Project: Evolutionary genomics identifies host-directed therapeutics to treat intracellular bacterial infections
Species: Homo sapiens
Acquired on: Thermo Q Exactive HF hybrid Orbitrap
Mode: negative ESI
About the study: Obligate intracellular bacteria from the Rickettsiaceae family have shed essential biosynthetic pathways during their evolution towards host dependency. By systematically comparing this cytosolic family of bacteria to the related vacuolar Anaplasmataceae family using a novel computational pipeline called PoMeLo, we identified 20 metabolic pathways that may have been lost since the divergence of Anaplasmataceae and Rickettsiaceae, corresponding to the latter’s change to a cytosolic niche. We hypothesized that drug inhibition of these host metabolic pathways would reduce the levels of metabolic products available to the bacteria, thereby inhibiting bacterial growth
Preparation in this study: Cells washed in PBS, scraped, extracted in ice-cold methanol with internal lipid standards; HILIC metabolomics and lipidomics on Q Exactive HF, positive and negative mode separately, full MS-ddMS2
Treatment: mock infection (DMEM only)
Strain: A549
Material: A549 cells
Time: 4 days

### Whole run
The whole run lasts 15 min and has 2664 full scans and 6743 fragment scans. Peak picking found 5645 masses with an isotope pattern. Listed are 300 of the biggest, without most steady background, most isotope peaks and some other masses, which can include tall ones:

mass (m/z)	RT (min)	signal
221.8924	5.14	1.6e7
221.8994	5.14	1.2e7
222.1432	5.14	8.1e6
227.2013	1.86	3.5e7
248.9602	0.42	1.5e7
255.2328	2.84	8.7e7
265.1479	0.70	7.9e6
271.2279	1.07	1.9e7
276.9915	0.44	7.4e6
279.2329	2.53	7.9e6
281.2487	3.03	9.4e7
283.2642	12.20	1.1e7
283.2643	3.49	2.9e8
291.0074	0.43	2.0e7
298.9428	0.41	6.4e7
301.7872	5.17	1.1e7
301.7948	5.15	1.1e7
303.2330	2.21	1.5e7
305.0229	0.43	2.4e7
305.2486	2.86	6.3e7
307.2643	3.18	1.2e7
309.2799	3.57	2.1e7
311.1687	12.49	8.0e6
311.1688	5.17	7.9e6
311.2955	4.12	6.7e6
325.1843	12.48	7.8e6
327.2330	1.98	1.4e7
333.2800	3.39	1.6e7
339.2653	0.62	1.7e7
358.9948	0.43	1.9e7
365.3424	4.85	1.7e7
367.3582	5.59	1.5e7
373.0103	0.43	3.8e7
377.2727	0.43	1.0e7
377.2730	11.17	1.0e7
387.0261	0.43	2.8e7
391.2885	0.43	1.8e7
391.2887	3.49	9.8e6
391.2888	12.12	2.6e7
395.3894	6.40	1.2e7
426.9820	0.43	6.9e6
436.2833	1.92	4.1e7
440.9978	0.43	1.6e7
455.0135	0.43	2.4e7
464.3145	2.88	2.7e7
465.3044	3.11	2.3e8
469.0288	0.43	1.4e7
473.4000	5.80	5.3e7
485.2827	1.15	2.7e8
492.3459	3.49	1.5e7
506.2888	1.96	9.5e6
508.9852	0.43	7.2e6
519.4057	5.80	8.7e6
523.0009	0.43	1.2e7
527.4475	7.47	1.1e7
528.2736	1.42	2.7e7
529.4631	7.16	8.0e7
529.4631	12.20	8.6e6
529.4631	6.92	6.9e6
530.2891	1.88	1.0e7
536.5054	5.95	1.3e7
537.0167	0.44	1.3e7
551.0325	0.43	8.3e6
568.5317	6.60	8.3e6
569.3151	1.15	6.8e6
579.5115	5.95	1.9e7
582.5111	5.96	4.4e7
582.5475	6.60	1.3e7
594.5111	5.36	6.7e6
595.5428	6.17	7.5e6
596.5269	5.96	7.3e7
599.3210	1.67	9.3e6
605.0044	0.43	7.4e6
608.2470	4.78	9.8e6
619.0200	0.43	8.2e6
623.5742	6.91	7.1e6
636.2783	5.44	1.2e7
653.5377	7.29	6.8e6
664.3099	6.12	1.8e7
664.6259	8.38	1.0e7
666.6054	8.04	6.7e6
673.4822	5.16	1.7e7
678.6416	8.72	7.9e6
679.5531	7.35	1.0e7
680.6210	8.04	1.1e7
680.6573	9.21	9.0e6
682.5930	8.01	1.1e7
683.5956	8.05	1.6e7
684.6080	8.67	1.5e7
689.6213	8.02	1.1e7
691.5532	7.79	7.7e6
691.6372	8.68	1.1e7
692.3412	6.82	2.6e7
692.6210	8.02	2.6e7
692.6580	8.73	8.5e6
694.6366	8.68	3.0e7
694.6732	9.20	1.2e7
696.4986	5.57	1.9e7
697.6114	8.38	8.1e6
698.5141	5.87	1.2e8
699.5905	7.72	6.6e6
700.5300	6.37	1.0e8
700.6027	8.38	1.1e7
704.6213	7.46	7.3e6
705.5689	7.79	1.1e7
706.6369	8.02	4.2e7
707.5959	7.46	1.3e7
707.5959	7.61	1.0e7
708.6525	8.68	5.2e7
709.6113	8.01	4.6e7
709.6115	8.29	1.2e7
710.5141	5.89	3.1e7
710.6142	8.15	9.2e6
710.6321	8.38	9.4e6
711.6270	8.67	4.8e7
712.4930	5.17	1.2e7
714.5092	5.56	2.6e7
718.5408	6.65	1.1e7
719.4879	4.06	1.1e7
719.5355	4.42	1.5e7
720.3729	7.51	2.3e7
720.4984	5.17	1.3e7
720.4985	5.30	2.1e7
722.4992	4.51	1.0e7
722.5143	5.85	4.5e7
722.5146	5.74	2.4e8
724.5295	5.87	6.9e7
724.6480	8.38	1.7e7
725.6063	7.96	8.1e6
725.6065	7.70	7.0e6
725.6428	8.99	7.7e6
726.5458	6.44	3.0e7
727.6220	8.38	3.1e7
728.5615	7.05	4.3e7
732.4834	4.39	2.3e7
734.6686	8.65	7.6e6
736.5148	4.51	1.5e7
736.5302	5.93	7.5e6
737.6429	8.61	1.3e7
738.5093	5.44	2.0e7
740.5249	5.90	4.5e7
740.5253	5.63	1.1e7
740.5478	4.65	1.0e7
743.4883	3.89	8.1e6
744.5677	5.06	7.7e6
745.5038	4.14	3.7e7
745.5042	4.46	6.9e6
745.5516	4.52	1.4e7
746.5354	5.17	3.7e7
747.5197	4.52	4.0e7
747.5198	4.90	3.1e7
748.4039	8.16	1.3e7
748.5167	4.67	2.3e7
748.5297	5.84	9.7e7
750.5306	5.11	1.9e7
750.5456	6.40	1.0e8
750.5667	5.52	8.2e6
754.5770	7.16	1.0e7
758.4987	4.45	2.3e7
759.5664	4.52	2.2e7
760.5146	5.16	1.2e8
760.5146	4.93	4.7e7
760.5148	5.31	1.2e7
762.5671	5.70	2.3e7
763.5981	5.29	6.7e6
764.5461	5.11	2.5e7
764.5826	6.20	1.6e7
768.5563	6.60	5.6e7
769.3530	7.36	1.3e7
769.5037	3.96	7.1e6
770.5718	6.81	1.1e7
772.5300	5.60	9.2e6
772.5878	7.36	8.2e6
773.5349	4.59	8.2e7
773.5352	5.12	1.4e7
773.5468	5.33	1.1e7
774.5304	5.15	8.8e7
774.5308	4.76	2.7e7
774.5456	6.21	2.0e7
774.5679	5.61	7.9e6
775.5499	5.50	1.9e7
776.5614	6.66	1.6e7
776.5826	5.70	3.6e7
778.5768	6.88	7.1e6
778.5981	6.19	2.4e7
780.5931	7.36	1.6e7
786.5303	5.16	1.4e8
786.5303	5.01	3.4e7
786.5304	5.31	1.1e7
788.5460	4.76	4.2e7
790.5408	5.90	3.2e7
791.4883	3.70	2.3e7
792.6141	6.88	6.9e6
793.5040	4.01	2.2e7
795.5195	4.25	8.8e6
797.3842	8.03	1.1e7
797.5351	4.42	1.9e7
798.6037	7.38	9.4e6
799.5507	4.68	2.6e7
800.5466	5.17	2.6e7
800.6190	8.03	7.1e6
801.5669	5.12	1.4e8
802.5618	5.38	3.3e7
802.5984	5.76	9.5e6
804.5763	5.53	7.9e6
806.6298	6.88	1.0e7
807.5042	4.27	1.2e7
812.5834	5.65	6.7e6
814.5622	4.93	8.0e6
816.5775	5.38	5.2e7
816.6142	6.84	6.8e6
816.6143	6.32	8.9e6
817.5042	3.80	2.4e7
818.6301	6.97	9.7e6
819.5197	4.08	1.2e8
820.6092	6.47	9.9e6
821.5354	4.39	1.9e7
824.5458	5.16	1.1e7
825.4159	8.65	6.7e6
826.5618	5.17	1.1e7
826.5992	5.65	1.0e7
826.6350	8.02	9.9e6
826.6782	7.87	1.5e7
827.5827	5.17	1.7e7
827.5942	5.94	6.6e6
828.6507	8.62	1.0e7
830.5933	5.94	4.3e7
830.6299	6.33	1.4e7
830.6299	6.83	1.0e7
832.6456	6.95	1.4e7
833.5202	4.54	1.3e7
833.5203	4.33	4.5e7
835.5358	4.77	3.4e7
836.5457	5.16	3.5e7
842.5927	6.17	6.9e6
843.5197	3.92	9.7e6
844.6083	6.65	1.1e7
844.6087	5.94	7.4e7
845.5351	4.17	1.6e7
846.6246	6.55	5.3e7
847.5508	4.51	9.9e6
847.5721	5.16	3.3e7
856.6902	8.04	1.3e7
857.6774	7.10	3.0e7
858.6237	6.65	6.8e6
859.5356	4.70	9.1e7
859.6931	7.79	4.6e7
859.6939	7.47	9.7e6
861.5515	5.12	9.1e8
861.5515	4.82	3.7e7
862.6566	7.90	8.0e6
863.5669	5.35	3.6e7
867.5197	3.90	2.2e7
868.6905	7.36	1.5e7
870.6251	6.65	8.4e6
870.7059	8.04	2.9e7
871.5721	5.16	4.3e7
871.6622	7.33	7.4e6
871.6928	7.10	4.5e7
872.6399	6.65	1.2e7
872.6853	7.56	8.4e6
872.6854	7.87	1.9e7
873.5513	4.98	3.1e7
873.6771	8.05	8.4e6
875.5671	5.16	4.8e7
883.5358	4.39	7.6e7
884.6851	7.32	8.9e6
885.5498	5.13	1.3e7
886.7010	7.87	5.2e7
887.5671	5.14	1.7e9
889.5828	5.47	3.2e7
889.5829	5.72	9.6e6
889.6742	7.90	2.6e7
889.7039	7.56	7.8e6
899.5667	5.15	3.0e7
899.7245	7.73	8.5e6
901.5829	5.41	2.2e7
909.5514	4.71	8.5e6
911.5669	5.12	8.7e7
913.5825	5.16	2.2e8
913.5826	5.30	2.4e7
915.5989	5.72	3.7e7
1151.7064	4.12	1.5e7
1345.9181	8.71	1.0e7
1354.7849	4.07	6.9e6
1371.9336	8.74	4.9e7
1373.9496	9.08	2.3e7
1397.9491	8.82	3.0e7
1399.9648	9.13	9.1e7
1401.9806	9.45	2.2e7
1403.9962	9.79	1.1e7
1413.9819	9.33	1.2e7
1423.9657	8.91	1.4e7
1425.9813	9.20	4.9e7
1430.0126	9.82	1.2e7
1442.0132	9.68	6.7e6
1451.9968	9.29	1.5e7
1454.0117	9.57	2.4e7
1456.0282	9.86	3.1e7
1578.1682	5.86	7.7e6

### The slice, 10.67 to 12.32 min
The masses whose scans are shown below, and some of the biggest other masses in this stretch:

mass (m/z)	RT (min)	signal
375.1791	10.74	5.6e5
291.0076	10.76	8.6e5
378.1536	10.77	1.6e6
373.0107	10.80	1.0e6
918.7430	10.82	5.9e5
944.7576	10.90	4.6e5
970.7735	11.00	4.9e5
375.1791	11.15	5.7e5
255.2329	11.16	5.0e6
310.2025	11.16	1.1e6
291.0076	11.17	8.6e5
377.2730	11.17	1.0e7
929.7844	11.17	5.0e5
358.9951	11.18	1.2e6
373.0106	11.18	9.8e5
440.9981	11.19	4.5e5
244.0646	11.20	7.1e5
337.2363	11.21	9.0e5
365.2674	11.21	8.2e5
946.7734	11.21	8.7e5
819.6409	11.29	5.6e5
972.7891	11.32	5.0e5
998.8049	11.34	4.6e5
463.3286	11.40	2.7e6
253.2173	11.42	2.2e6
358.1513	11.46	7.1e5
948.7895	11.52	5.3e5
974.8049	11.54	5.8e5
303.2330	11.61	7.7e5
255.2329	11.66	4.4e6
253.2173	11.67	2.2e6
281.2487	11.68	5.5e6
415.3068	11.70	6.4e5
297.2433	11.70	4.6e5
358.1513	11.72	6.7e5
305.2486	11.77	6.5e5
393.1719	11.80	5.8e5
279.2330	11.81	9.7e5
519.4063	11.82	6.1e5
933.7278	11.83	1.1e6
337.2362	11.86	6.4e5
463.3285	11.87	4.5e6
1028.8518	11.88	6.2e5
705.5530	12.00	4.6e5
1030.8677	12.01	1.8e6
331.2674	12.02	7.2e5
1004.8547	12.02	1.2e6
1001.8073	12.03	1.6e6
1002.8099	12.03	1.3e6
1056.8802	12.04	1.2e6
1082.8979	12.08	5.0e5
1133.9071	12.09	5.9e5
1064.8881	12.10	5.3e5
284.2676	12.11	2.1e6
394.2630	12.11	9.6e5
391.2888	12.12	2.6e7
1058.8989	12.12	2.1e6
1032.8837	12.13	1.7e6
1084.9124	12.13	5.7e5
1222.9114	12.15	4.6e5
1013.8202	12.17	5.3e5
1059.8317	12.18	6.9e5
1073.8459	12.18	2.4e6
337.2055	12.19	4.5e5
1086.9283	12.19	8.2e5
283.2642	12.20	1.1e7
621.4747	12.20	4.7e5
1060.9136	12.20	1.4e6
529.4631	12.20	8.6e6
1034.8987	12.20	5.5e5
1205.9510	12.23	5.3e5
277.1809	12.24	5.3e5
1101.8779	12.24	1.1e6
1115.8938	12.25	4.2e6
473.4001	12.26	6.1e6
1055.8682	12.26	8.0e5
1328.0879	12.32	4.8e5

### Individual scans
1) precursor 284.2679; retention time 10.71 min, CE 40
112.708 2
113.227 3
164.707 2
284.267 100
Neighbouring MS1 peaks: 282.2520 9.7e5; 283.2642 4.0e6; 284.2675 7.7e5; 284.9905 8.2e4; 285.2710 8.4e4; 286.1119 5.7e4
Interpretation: Composition C18H35O2-; not identified further. The selected precursor is its M+1 isotope peak.

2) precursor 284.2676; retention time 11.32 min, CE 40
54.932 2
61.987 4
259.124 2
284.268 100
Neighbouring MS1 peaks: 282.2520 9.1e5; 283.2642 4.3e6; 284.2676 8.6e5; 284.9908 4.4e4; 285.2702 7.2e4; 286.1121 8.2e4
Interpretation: Ion formula probably C18H35O2-. The selected precursor is its M+1 isotope peak.

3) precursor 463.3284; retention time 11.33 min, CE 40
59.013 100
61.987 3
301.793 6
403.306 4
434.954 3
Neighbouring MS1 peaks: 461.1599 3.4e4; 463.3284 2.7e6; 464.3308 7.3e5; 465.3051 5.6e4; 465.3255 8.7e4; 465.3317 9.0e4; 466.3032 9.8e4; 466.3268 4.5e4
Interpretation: Ion formula probably C24H47O8-. A better scan would help confirm this.

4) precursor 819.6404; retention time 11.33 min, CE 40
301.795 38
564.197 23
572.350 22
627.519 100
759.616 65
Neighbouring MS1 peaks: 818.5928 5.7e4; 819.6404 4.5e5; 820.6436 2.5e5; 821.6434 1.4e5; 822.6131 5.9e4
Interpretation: Ion formula probably C48H88N2O6P-.

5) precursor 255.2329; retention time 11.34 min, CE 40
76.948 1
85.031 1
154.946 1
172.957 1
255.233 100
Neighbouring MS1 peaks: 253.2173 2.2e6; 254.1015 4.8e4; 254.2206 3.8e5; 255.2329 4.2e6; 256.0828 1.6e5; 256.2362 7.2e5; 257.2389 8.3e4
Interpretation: Ion formula probably C16H31O2-. A better scan would help confirm this.

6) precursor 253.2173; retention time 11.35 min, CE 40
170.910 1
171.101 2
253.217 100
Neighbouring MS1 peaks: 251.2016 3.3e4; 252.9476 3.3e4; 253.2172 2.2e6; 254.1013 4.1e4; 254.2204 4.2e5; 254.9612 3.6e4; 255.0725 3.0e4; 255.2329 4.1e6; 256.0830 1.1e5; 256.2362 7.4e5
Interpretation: Ion formula probably C16H29O2-. A better scan would help confirm this.

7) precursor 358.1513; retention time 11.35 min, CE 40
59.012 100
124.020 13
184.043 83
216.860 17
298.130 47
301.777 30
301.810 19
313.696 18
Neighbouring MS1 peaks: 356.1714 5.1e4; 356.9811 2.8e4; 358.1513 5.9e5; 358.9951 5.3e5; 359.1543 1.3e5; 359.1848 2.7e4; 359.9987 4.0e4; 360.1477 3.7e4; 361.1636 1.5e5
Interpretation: Ion formula probably C16H24NO8-. Some main peaks are unassigned, so the spectrum may be mixed.

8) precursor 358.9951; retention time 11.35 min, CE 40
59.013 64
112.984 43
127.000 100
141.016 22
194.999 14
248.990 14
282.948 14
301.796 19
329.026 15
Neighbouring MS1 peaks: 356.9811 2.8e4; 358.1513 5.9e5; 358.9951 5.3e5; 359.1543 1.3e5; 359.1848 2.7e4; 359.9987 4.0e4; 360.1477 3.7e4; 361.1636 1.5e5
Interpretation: Reads as salt cluster ion (C8H9O8F3Na3-).

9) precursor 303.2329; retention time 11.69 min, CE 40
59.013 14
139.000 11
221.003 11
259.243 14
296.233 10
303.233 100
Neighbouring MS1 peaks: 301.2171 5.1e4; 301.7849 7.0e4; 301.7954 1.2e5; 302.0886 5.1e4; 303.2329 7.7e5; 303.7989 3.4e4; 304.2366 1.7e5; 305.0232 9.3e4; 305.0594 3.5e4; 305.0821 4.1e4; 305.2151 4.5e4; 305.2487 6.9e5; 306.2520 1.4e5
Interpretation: Composition C20H31O2-; not identified further. A better scan would help confirm this.

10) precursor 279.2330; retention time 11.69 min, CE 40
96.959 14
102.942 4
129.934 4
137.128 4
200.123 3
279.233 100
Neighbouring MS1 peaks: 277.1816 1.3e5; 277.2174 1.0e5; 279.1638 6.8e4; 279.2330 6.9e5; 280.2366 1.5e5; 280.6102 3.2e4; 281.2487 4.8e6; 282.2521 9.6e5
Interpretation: Ion formula probably C18H31O2-. A better scan would help confirm this.

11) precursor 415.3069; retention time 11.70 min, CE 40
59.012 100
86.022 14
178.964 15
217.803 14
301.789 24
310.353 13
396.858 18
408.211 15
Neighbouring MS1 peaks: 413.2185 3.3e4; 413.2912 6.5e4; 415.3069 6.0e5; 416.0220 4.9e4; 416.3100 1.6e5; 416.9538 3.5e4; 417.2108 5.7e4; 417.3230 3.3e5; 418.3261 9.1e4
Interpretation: Ion formula probably C23H43O6-. A better scan would help confirm this.

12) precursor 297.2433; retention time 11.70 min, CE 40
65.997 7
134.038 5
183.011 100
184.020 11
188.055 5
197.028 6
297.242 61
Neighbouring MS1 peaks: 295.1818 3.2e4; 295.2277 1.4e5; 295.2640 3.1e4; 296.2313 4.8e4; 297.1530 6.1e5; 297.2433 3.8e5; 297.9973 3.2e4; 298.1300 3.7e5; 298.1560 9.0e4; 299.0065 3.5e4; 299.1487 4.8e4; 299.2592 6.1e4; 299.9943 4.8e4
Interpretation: Composition C18H33O3-; not identified further. The spectrum may be mixed.

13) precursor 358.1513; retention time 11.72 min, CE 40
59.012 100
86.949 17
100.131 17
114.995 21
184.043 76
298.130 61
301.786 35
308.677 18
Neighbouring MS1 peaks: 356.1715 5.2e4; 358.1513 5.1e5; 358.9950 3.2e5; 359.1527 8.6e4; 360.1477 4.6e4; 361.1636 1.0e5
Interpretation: Ion formula probably C16H24NO8-. Some main peaks are unassigned, so the spectrum may be mixed.

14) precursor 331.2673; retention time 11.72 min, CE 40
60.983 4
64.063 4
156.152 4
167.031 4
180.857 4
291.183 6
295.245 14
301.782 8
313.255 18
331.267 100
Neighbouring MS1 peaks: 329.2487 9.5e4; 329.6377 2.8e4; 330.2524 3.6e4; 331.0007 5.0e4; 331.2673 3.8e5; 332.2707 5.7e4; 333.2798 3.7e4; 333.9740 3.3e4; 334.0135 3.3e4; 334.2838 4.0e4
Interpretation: Ion formula probably C19H39O2S-. A better scan would help confirm this.

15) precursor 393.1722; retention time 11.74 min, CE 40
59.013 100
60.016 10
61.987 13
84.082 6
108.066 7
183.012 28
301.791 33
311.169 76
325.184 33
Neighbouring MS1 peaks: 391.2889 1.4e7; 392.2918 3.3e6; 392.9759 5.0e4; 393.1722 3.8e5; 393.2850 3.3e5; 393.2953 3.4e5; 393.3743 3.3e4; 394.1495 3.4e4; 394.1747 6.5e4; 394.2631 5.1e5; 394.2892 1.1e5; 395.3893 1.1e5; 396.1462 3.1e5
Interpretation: Ion formula probably C19H30NaO5S-. Another ion of the same compound would help confirm this. The spectrum may be mixed.

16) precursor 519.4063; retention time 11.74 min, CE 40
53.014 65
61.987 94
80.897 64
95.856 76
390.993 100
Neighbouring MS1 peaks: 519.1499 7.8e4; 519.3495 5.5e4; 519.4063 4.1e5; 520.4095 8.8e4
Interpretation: Ion formula probably C32H55O5-. A better scan would help confirm this. Some main peaks are unassigned, so the spectrum may be mixed.

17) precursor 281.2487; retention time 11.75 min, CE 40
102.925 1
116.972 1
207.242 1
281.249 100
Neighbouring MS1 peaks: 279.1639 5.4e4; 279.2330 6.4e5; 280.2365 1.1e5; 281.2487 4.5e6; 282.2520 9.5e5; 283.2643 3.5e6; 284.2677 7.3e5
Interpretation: Ion formula probably C18H33O2-. A better scan would help confirm this.

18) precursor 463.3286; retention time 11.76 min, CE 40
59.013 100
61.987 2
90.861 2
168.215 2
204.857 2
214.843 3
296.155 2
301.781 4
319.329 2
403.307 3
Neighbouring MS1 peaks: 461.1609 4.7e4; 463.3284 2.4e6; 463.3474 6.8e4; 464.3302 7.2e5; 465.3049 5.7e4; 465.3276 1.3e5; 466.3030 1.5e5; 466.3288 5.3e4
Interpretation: Ion formula probably C24H47O8-. A better scan would help confirm this.

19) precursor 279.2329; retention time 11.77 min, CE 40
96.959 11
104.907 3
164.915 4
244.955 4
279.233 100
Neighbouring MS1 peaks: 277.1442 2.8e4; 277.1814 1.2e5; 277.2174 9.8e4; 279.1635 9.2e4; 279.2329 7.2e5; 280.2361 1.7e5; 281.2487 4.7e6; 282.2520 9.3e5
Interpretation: Ion formula probably C18H31O2-. A better scan would help confirm this.

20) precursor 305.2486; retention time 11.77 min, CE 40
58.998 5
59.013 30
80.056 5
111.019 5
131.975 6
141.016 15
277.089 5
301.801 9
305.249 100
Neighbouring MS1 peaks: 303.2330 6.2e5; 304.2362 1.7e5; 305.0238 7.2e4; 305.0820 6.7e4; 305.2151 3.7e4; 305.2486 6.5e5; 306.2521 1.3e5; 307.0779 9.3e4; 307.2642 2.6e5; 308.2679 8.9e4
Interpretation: Ion formula probably C20H33O2-. A better scan would help confirm this.

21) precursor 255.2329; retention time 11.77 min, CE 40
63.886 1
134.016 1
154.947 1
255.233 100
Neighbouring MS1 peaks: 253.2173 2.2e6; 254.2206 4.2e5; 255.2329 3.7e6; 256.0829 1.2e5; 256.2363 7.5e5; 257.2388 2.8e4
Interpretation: Ion formula probably C16H31O2-. A better scan would help confirm this.

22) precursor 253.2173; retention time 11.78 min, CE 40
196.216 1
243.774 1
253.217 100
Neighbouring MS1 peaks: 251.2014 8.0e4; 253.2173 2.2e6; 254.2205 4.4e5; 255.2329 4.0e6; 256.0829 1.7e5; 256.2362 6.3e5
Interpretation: Composition C16H29O2-; not identified further. A better scan would help confirm this.

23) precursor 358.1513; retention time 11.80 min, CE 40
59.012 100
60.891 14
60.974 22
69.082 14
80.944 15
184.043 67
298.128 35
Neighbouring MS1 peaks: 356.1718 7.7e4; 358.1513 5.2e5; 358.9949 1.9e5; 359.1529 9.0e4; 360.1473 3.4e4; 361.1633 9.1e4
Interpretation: Ion formula probably C16H24NO8-.

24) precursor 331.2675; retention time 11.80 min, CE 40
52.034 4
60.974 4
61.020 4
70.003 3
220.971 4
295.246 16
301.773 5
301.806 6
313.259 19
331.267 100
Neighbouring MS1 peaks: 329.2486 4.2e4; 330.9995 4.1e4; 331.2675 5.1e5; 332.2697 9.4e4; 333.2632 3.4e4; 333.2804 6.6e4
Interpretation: Ion formula probably C19H39O2S-. A better scan would help confirm this.

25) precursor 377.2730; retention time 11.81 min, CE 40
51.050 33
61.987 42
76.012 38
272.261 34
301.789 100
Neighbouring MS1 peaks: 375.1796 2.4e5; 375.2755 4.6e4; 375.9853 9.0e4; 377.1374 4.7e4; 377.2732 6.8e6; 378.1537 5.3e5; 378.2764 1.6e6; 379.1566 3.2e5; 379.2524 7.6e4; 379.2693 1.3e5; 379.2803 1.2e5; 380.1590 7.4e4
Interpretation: Ion formula probably C20H41O4S-. Another ion of the same compound would help confirm this. Some main peaks are unassigned, so the spectrum may be mixed.

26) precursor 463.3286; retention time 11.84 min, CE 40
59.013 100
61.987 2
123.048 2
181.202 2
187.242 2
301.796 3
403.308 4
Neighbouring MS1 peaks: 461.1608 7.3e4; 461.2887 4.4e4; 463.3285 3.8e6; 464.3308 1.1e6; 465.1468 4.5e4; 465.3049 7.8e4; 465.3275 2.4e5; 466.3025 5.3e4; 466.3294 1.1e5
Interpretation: Ion formula probably C24H47O8-. A better scan would help confirm this.

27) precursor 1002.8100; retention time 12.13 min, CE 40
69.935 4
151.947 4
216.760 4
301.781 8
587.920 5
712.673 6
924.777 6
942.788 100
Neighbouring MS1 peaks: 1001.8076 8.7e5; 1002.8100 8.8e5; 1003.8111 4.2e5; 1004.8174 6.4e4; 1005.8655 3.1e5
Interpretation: A weak lead: PE 50:0, C55H110NO8P, [M+CH3COO]-. A better scan would help confirm this.
Assigned peaks: m/z 712.673 C44H91NO3P- | m/z 924.777 C55H107NO7P- (C2H6O3 lost) | m/z 942.788 C55H109NO8P- (C2H4O2 lost)

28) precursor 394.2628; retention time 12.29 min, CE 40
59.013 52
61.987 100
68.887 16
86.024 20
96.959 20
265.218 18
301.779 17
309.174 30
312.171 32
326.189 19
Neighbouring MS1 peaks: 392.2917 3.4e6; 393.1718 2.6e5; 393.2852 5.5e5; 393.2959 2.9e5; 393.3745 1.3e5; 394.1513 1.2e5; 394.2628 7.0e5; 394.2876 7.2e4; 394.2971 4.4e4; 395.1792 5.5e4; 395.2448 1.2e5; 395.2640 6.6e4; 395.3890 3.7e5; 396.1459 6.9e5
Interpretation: Precursor loses C5H7NO3 to 265.218.

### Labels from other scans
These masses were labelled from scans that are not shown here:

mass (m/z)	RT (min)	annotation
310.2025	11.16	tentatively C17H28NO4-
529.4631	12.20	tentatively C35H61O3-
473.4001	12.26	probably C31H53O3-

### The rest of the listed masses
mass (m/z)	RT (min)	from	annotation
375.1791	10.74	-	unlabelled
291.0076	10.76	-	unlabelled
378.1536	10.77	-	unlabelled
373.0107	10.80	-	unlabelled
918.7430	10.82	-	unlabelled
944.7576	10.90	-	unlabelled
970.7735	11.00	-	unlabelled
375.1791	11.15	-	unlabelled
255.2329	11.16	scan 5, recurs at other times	tentatively C16H31O2- (perhaps background, or a peak's tail)
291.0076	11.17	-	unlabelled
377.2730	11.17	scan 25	tentatively C20H41O4S- (the spectrum may be mixed)
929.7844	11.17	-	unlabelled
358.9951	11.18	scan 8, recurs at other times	probably a salt cluster ion (perhaps background, or a peak's tail)
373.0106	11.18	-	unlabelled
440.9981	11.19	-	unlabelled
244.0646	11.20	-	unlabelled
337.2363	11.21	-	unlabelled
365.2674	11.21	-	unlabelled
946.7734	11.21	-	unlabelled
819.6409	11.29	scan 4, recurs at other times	tentatively C48H88N2O6P- (perhaps background, or a peak's tail)
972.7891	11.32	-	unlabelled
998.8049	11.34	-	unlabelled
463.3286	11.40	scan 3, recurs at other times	tentatively C24H47O8- (perhaps background, or a peak's tail)
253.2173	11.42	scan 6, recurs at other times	tentatively C16H29O2- (perhaps background, or a peak's tail)
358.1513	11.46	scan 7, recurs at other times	tentatively C16H24NO8- (the spectrum may be mixed) (perhaps background, or a peak's tail)
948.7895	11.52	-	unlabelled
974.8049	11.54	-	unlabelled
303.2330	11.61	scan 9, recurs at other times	probably C20H31O2- (perhaps background, or a peak's tail)
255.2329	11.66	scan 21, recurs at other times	tentatively C16H31O2- (perhaps background, or a peak's tail)
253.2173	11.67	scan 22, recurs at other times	probably C16H29O2- (perhaps background, or a peak's tail)
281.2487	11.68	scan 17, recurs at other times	tentatively C18H33O2- (perhaps background, or a peak's tail)
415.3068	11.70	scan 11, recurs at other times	tentatively C23H43O6- (perhaps background, or a peak's tail)
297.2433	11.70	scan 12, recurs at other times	probably C18H33O3- (the spectrum may be mixed) (perhaps background, or a peak's tail)
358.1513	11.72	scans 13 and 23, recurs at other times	tentatively C16H24NO8- (the spectrum may be mixed) (perhaps background, or a peak's tail)
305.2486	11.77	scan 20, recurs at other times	tentatively C20H33O2- (perhaps background, or a peak's tail)
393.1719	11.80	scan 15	tentatively C19H30NaO5S- (the spectrum may be mixed)
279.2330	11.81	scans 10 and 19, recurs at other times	tentatively C18H31O2- (perhaps background, or a peak's tail)
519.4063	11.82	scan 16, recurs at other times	tentatively C32H55O5- (the spectrum may be mixed) (perhaps background, or a peak's tail)
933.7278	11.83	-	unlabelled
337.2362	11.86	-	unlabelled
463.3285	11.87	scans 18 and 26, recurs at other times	tentatively C24H47O8- (perhaps background, or a peak's tail)
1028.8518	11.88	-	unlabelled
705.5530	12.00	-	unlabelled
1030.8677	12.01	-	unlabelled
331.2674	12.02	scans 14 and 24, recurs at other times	tentatively C19H39O2S- (perhaps background, or a peak's tail)
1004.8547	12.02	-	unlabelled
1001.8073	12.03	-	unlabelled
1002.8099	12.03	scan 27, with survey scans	probably an isotope peak of 1001.8073, and not the ion that its scan alone suggests
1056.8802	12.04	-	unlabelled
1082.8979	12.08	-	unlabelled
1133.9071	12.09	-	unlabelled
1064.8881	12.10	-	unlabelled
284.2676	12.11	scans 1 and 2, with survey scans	probably an isotope peak of 283.2642
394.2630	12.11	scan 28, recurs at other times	unlabelled (perhaps background, or a peak's tail)
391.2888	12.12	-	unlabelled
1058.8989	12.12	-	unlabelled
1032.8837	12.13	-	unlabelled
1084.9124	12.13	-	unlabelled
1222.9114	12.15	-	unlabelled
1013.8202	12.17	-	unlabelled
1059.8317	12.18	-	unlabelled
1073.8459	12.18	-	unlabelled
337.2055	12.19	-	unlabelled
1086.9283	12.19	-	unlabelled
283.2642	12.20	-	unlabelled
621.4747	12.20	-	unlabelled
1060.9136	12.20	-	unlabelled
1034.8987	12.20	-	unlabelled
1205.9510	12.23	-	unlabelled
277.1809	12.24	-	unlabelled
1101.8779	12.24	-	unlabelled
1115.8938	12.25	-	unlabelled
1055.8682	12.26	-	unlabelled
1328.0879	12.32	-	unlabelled